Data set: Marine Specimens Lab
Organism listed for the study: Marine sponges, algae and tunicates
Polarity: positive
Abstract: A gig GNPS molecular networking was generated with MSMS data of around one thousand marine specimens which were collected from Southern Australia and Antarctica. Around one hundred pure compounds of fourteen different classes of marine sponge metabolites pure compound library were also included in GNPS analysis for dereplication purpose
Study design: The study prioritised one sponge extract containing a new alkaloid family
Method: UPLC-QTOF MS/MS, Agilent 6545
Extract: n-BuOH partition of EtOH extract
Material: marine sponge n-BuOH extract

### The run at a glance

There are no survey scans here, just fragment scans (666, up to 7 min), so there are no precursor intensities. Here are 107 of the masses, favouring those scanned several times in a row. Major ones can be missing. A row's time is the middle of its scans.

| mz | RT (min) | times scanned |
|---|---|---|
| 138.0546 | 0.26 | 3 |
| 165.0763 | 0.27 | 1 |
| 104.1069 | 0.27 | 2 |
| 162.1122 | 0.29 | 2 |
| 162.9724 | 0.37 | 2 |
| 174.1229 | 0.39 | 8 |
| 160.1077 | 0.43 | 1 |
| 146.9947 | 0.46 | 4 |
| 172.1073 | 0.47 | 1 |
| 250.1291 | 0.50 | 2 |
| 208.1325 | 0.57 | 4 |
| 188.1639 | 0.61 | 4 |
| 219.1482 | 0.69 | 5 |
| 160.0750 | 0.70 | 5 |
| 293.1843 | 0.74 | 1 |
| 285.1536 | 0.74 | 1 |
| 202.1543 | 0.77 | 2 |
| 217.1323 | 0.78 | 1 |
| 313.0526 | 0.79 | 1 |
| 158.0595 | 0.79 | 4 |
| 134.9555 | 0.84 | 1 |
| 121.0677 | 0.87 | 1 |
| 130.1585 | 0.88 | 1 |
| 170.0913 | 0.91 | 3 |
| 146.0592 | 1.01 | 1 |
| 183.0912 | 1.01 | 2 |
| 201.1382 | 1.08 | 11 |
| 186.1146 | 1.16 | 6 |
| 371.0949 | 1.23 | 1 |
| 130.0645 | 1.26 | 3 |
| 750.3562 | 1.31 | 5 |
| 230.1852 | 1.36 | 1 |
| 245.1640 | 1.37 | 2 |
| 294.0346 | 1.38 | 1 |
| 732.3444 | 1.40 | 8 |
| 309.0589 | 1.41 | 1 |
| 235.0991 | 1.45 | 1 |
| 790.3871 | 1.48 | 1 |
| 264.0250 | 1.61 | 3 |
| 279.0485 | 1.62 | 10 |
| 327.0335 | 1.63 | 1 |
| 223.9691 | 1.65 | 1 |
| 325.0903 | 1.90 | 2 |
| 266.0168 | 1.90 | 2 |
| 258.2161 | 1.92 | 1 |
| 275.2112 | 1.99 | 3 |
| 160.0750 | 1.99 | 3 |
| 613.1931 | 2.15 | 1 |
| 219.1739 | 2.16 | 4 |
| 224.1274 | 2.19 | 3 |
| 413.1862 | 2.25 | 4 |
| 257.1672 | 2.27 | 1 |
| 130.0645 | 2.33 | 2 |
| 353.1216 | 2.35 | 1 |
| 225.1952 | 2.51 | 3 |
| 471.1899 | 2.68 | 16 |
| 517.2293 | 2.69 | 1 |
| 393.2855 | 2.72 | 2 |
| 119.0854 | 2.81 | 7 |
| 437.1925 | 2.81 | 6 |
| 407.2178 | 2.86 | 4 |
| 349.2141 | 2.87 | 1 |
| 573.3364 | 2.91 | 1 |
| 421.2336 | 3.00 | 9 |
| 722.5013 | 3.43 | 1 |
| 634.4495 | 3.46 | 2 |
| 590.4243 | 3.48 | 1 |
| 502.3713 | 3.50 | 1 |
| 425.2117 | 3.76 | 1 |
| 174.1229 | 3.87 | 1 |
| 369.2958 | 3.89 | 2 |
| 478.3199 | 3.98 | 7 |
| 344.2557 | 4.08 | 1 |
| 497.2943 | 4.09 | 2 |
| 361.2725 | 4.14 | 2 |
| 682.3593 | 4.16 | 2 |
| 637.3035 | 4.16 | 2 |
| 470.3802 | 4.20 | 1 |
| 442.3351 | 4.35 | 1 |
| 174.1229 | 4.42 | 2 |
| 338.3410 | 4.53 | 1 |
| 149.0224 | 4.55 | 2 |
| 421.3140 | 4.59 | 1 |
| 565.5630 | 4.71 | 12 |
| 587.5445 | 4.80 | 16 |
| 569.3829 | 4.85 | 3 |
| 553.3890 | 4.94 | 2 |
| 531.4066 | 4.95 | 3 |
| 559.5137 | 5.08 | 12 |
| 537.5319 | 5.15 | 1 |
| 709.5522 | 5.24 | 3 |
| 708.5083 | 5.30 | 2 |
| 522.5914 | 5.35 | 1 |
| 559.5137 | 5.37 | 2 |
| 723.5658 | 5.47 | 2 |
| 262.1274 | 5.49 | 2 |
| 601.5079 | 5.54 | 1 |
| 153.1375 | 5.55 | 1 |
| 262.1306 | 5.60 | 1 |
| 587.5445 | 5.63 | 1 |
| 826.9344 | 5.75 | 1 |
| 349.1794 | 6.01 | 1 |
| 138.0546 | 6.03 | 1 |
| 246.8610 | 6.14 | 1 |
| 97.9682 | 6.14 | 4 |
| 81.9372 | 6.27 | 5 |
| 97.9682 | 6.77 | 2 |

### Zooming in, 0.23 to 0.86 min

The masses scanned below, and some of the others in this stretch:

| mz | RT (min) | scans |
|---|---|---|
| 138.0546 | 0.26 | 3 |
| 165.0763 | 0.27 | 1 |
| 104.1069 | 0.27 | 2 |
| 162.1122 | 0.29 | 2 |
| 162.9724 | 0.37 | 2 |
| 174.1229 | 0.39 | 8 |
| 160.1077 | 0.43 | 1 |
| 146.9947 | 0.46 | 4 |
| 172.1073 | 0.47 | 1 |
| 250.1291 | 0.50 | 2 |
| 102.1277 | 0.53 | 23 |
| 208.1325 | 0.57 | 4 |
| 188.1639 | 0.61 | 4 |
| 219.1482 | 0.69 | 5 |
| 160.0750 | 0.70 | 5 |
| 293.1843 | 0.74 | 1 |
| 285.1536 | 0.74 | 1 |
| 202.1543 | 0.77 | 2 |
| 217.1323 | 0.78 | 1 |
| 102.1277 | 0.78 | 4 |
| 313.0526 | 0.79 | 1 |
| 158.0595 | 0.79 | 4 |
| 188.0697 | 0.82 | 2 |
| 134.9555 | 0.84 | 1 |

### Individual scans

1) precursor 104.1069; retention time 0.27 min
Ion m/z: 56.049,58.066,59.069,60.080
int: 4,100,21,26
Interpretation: Ion formula C5H14NO+; adduct and structure open. Class: Organonitrogen compounds.
Peak assignments:
  56.049 C3H6N+
  58.066 C3H8N+ (loss of C2H6O)
  60.080 C3H10N+ (loss of C2H4O)

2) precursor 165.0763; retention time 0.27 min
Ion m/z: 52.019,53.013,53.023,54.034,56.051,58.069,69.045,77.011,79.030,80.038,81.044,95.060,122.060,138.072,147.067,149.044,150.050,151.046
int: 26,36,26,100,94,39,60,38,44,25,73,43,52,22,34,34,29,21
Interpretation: C7H9N4O+; most likely C7H8N4O as [M+H]+. No structure assigned.
Ranked candidates for C7H8N4O [M+H]+:
  8,9-dimethyl-1H-purin-6-one, Cc1nc2c(=O)[nH]cnc2n1C (0.04)
  7,9-dimethylpurin-9-ium-6-olate, Cn1c[n+](C)c2ncnc([O-])c21 (0.04)
  3,7-dimethylpurin-2-one, Cn1cnc2c1cnc(=O)n2C (0.04)
  not listed (0.88)
Peak assignments:
  52.019 C3H2N+
  53.013 C2HN2+
  54.034 C3H4N+
  56.051 C3H6N+
  69.045 C3H5N2+ (loss of C4H4N2O)
  79.030 C4H3N2+ (loss of C3H6N2O)
  81.044 C4H5N2+ (loss of C3H4N2O)
  95.060 C5H7N2+ (loss of C2H2N2O)
  147.067 C7H7N4+ (loss of H2O)

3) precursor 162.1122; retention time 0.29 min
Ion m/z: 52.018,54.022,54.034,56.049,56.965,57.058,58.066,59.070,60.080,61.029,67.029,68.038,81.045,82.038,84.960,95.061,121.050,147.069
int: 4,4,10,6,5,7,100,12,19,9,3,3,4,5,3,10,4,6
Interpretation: Ion formula C7H16NO3+; adduct and structure open.
Peak assignments:
  54.034 C3H4N+
  56.049 C3H6N+
  58.066 C3H8N+
  60.080 C3H10N+
  61.029 C2H5O2+

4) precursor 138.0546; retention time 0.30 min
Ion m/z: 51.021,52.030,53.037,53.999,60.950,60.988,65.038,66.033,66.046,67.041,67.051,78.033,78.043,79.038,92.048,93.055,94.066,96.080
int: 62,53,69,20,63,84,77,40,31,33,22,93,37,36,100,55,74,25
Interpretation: Ion formula C7H8NO2+; adduct and structure open. Class: Pyridines and derivatives.
Peak assignments:
  53.037 C4H5+ (loss of C3H3NO2)
  65.038 C5H5+ (loss of C2H3NO2)
  66.033 C4H4N+ (loss of C3H4O2)
  78.033 C5H4N+ (loss of C2H4O2)
  92.048 C6H6N+ (loss of CH2O2)
  94.066 C6H8N+ (loss of CO2)

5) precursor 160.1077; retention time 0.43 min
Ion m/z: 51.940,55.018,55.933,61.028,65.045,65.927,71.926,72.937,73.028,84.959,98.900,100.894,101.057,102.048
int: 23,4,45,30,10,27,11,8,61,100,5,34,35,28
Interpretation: Tentative composition C6H14N3O2+. A better scan would help confirm this. Some main peaks are unassigned, so the spectrum may be mixed.

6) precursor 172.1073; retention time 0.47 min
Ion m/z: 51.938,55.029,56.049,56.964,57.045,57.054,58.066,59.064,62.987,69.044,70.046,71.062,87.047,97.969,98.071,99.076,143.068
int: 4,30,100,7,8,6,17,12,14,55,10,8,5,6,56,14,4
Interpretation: C7H14N3O2+; most likely C7H13N3O2 as [M+H]+. No structure assigned.
Ranked candidates for C7H13N3O2 [M+H]+:
  CCOC(=O)CN1CCN=C1N (in silico) (0.13)
  not listed (0.87)
Peak assignments:
  55.029 C2H3N2+
  56.049 C3H6N+
  57.045 C2H5N2+
  58.066 C3H8N+
  69.044 C3H5N2+
  71.062 C3H7N2+
  98.071 C4H8N3+ (loss of C3H6O2)

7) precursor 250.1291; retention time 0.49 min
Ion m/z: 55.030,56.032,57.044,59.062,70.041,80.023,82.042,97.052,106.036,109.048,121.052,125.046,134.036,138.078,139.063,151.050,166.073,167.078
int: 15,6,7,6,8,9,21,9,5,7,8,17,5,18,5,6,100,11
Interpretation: C11H16N5O2+; most likely C11H15N5O2 as [M+H]+. No structure assigned.
Peak assignments:
  55.030 C2H3N2+
  57.044 C2H5N2+
  80.023 C3H2N3+
  121.052 C5H5N4+
  125.046 C4H5N4O+
  134.036 C6H4N3O+
  138.078 C5H8N5+
  151.050 C7H7N2O2+ (loss of C4H9N3)
  166.073 C6H8N5O+ (loss of C5H8O)

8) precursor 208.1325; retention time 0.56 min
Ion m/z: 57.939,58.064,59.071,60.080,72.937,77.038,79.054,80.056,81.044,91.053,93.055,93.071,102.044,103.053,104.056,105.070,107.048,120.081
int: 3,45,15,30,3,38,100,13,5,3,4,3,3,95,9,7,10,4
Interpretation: Neutral formula C12H17NO2 ([M+H]+); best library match Phenylalanine betaine, SMILES C[N+](C)(C)C(Cc1ccccc1)C(=O)[O-]. Belongs to Organic acids and derivatives / Carboxylic acids and derivatives.
Peak assignments:
  58.064 C3H8N+
  60.080 C3H10N+ protonated trimethylamine
  77.038 C6H5+ phenyl
  79.054 C6H7+ (piece *c1ccccc1)
  103.053 C8H7+
  107.048 C7H7O+

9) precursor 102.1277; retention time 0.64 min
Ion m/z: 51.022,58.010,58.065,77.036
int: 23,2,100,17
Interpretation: C6H16N+; most likely C6H15N as [M+H]+. No structure assigned. Class: Organonitrogen compounds.
Ranked candidates:
  Triethylamine, CCN(CC)CC as [M+H]+ (0.40)
  trimethyl(propyl)azanium, CCC[N+](C)(C)C as [M]+ (0.22)
  N,N-dimethylbutylamine, CCCCN(C)C as [M+H]+ (0.05)
  diethyl(dimethyl)azanium, CC[N+](C)(C)CC as [M]+ (0.04)
  not listed (0.29)
Peak assignments:
  58.065 C3H8N+ (loss of C3H8)

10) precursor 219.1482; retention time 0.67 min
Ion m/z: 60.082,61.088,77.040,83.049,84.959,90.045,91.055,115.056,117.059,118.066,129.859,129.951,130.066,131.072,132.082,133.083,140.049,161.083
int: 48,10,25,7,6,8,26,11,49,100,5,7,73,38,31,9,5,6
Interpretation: Ion formula C13H19N2O+; adduct and structure open.
Peak assignments:
  60.082 C3H10N+
  83.049 C5H7O+
  91.055 C7H7+
  118.066 C8H8N+
  130.066 C9H8N+ (loss of C4H11NO)
  132.082 C9H10N+ (loss of C4H9NO)

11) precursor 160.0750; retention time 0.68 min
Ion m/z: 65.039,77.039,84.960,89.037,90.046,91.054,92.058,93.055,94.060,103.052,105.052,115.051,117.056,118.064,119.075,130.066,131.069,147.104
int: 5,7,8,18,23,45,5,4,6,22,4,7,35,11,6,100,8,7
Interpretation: C10H10NO+; most likely C10H9NO as [M+H]+. No structure assigned. Class: Indoles and derivatives.
Ranked candidates for C10H9NO [M+H]+:
  Indole-3-acetaldehyde, O=CCc1c[nH]c2ccccc12 (0.17)
  not listed (0.83)
Peak assignments:
  65.039 C5H5+ (loss of C5H5NO)
  77.039 C6H5+ (loss of C4H5NO)
  89.037 C7H5+ (loss of C3H5NO)
  91.054 C7H7+ (loss of C3H3NO)
  118.064 C8H8N+ (loss of C2H2O)
  130.066 C9H8N+ (loss of CH2O)

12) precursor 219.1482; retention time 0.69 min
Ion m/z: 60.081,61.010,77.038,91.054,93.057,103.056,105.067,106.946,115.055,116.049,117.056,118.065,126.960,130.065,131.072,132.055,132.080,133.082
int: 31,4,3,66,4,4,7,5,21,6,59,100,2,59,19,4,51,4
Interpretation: Ion formula C13H19N2O+; adduct and structure open.
Peak assignments:
  60.081 C3H10N+
  91.054 C7H7+
  115.055 C9H7+
  116.049 C8H6N+
  118.065 C8H8N+
  130.065 C9H8N+ (loss of C4H11NO)
  132.080 C9H10N+ (loss of C4H9NO)

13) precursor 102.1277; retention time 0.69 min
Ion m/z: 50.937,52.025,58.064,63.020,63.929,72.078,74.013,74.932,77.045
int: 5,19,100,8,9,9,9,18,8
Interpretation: C6H16N+; most likely C6H15N as [M+H]+. No structure assigned. Class: Organonitrogen compounds.
Ranked candidates for C6H15N [M+H]+:
  Triethylamine, CCN(CC)CC (0.41)
  hexylamine, CCCCCCN (0.11)
  N,N-dimethylbutylamine, CCCCN(C)C (0.09)
  not listed (0.39)
Peak assignments:
  58.064 C3H8N+ (loss of C3H8)

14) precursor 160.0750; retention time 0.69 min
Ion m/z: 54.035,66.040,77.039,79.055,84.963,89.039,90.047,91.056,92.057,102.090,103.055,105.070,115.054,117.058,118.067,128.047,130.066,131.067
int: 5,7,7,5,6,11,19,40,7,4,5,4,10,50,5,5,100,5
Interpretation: C10H10NO+; most likely C10H9NO as [M+H]+. No structure assigned. Class: Indoles and derivatives.
Ranked candidates for C10H9NO [M+H]+:
  Indole-3-acetaldehyde, O=CCc1c[nH]c2ccccc12 (0.17)
  not listed (0.83)
Peak assignments:
  54.035 C3H4N+
  77.039 C6H5+ (loss of C4H5NO)
  79.055 C6H7+ (loss of C4H3NO)
  89.039 C7H5+ (loss of C3H5NO)
  103.055 C8H7+ (loss of C2H3NO)
  105.070 C8H9+ (loss of C2HNO)
  115.054 C9H7+ (loss of CH3NO)
  130.066 C9H8N+ (loss of CH2O)

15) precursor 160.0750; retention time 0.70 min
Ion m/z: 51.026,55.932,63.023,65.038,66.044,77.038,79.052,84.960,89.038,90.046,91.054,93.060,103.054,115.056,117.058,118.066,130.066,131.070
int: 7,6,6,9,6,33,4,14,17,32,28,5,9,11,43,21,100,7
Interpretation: C10H10NO+; most likely C10H9NO as [M+H]+. No structure assigned. Class: Indoles and derivatives.
Ranked candidates for C10H9NO [M+H]+:
  Indole-3-acetaldehyde, O=CCc1c[nH]c2ccccc12 (0.17)
  not listed (0.83)
Peak assignments:
  63.023 C5H3+ (loss of C5H7NO)
  65.038 C5H5+ (loss of C5H5NO)
  77.038 C6H5+ (loss of C4H5NO)
  89.038 C7H5+ (loss of C3H5NO)
  91.054 C7H7+ (loss of C3H3NO)
  103.054 C8H7+ (loss of C2H3NO)
  118.066 C8H8N+ (loss of C2H2O)
  130.066 C9H8N+ (loss of CH2O)

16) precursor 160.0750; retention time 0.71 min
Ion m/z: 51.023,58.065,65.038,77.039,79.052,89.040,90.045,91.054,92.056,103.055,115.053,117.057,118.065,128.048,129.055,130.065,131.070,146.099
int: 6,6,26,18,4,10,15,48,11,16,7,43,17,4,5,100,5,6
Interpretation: Ion formula C10H10NO+; adduct and structure open. Class: Indoles and derivatives.
Peak assignments:
  51.023 C4H3+
  65.038 C5H5+ (loss of C5H5NO)
  77.039 C6H5+ (loss of C4H5NO)
  91.054 C7H7+ (loss of C3H3NO)
  103.055 C8H7+ (loss of C2H3NO)
  115.053 C9H7+ (loss of CH3NO)
  118.065 C8H8N+ (loss of C2H2O)
  130.065 C9H8N+ (loss of CH2O)

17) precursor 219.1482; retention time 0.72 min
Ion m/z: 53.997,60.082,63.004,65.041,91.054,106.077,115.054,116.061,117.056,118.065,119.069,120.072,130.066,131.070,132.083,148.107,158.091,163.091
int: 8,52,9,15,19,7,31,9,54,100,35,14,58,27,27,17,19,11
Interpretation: Ion formula C13H19N2O+; adduct and structure open.
Peak assignments:
  53.997 C2NO+
  60.082 C3H10N+
  91.054 C7H7+
  115.054 C9H7+
  118.065 C8H8N+
  130.066 C9H8N+ (loss of C4H11NO)

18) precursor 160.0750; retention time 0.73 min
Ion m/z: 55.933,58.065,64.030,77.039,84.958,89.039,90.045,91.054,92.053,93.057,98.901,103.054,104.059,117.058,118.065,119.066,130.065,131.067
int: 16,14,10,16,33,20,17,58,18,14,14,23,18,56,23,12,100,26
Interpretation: C10H10NO+; most likely C10H9NO as [M+H]+. No structure assigned. Class: Indoles and derivatives.
Ranked candidates for C10H9NO [M+H]+:
  Indole-3-acetaldehyde, O=CCc1c[nH]c2ccccc12 (0.16)
  not listed (0.84)
Peak assignments:
  77.039 C6H5+ (loss of C4H5NO)
  89.039 C7H5+ (loss of C3H5NO)
  91.054 C7H7+ (loss of C3H3NO)
  103.054 C8H7+ (loss of C2H3NO)
  118.065 C8H8N+ (loss of C2H2O)
  130.065 C9H8N+ (loss of CH2O)

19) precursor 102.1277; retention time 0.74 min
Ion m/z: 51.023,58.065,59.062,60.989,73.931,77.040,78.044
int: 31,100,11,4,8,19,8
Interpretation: C6H16N+; most likely C6H15N as [M+H]+. No structure assigned. Class: Organonitrogen compounds.
Ranked candidates:
  Triethylamine, CCN(CC)CC as [M+H]+ (0.40)
  trimethyl(propyl)azanium, CCC[N+](C)(C)C as [M]+ (0.22)
  N,N-dimethylbutylamine, CCCCN(C)C as [M+H]+ (0.05)
  diethyl(dimethyl)azanium, CC[N+](C)(C)CC as [M]+ (0.04)
  not listed (0.29)
Peak assignments:
  58.065 C3H8N+ (loss of C3H8)

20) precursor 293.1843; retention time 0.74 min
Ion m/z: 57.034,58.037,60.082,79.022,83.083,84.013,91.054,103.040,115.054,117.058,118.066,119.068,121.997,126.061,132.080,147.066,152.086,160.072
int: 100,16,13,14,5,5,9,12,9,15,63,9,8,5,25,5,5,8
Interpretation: Tentative composition C16H25N2O3+.
Peak assignments:
  57.034 C3H5O+
  60.082 C3H10N+
  91.054 C7H7+
  103.040 C4H7O3+
  115.054 C9H7+
  118.066 C8H8N+
  132.080 C9H10N+

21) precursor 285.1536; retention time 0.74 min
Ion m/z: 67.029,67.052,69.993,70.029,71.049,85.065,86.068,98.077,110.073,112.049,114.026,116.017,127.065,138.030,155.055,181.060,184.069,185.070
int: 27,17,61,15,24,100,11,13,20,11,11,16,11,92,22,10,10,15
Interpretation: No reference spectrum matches. Formula: undetermined. Small ions: 112.049 C4H6N3O+, 70.029 C3H4NO+, 67.029 C3H3N2+.

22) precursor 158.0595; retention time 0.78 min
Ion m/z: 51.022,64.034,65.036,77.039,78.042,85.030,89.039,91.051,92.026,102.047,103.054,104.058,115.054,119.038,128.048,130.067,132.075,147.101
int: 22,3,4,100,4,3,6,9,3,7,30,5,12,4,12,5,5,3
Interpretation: Ion formula C10H8NO+; adduct and structure open.
Peak assignments:
  51.022 C4H3+
  77.039 C6H5+ (loss of C4H3NO)
  89.039 C7H5+ (loss of C3H3NO)
  103.054 C8H7+ (loss of C2HNO)
  115.054 C9H7+ (loss of HNCO)
  128.048 C9H6N+ (loss of CH2O)

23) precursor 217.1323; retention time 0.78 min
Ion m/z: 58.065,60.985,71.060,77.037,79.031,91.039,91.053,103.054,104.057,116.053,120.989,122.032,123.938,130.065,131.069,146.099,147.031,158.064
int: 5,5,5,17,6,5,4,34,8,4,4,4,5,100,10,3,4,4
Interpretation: C13H17N2O+; most likely C13H16N2O as [M+H]+. No structure assigned.
Peak assignments:
  58.065 C3H8N+
  71.060 C3H7N2+
  77.037 C6H5+
  103.054 C8H7+
  130.065 C9H8N+ (loss of C4H9NO)

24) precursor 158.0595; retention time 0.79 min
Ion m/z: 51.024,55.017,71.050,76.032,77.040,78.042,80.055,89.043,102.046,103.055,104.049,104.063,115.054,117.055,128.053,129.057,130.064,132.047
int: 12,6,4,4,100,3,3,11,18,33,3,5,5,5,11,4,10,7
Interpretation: Ion formula C10H8NO+; adduct and structure open.
Peak assignments:
  51.024 C4H3+
  55.017 C3H3O+
  77.040 C6H5+ (loss of C4H3NO)
  103.055 C8H7+ (loss of C2HNO)
  115.054 C9H7+ (loss of HNCO)
  130.064 C9H8N+ (loss of CO)

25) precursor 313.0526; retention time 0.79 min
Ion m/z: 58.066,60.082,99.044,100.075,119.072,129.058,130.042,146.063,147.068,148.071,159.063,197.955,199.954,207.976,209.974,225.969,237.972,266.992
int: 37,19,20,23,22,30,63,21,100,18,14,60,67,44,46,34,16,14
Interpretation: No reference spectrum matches. Formula: undetermined. Small ions: 60.082 C3H10N+, 58.066 C3H8N+.

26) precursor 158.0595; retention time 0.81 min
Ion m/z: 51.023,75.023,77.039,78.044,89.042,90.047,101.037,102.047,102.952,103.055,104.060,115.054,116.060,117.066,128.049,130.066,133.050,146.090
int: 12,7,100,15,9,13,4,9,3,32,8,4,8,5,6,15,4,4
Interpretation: Ion formula C10H8NO+; adduct and structure open.
Peak assignments:
  51.023 C4H3+
  77.039 C6H5+ (loss of C4H3NO)
  103.055 C8H7+ (loss of C2HNO)
  128.049 C9H6N+ (loss of CH2O)
  130.066 C9H8N+ (loss of CO)

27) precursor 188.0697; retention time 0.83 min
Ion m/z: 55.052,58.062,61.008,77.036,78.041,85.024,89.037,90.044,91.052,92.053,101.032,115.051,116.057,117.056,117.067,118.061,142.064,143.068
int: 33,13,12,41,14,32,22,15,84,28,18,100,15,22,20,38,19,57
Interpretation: Ion formula C11H10NO2+; adduct and structure open. Some main peaks are unassigned, so the spectrum may be mixed.

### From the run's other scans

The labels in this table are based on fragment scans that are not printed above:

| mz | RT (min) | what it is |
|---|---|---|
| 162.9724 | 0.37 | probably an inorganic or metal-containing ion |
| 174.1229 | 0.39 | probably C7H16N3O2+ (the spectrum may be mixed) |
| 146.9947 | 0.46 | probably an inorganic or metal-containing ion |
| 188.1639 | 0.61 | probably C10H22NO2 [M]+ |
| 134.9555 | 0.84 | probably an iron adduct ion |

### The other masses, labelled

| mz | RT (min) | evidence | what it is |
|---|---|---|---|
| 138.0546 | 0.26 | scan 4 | C7H8NO2+ |
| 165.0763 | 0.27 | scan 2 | probably C7H8N4O [M+H]+ |
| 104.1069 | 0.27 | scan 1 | C5H14NO+ |
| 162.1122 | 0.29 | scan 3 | C7H16NO3+ |
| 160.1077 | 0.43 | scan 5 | tentatively C6H14N3O2+ (the spectrum may be mixed) |
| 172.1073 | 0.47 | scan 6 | probably C7H13N3O2 [M+H]+ |
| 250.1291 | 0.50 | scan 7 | probably C11H15N5O2 [M+H]+ |
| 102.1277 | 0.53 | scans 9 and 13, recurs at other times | probably C6H15N [M+H]+ (perhaps background, or a peak's tail) |
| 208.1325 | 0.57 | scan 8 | putatively Phenylalanine betaine, C12H17NO2 [M+H]+ |
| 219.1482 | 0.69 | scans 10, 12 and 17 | C13H19N2O+ |
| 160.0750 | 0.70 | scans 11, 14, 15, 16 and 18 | probably C10H9NO [M+H]+ |
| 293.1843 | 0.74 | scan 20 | tentatively C16H25N2O3+ |
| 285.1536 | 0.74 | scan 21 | unknown |
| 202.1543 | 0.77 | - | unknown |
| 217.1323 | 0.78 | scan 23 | probably C13H16N2O [M+H]+ |
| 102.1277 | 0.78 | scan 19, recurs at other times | probably C6H15N [M+H]+ (perhaps background, or a peak's tail) |
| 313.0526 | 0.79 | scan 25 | unknown |
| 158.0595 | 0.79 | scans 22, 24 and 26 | C10H8NO+ |
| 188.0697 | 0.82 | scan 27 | probably C11H10NO2+ (the spectrum may be mixed) |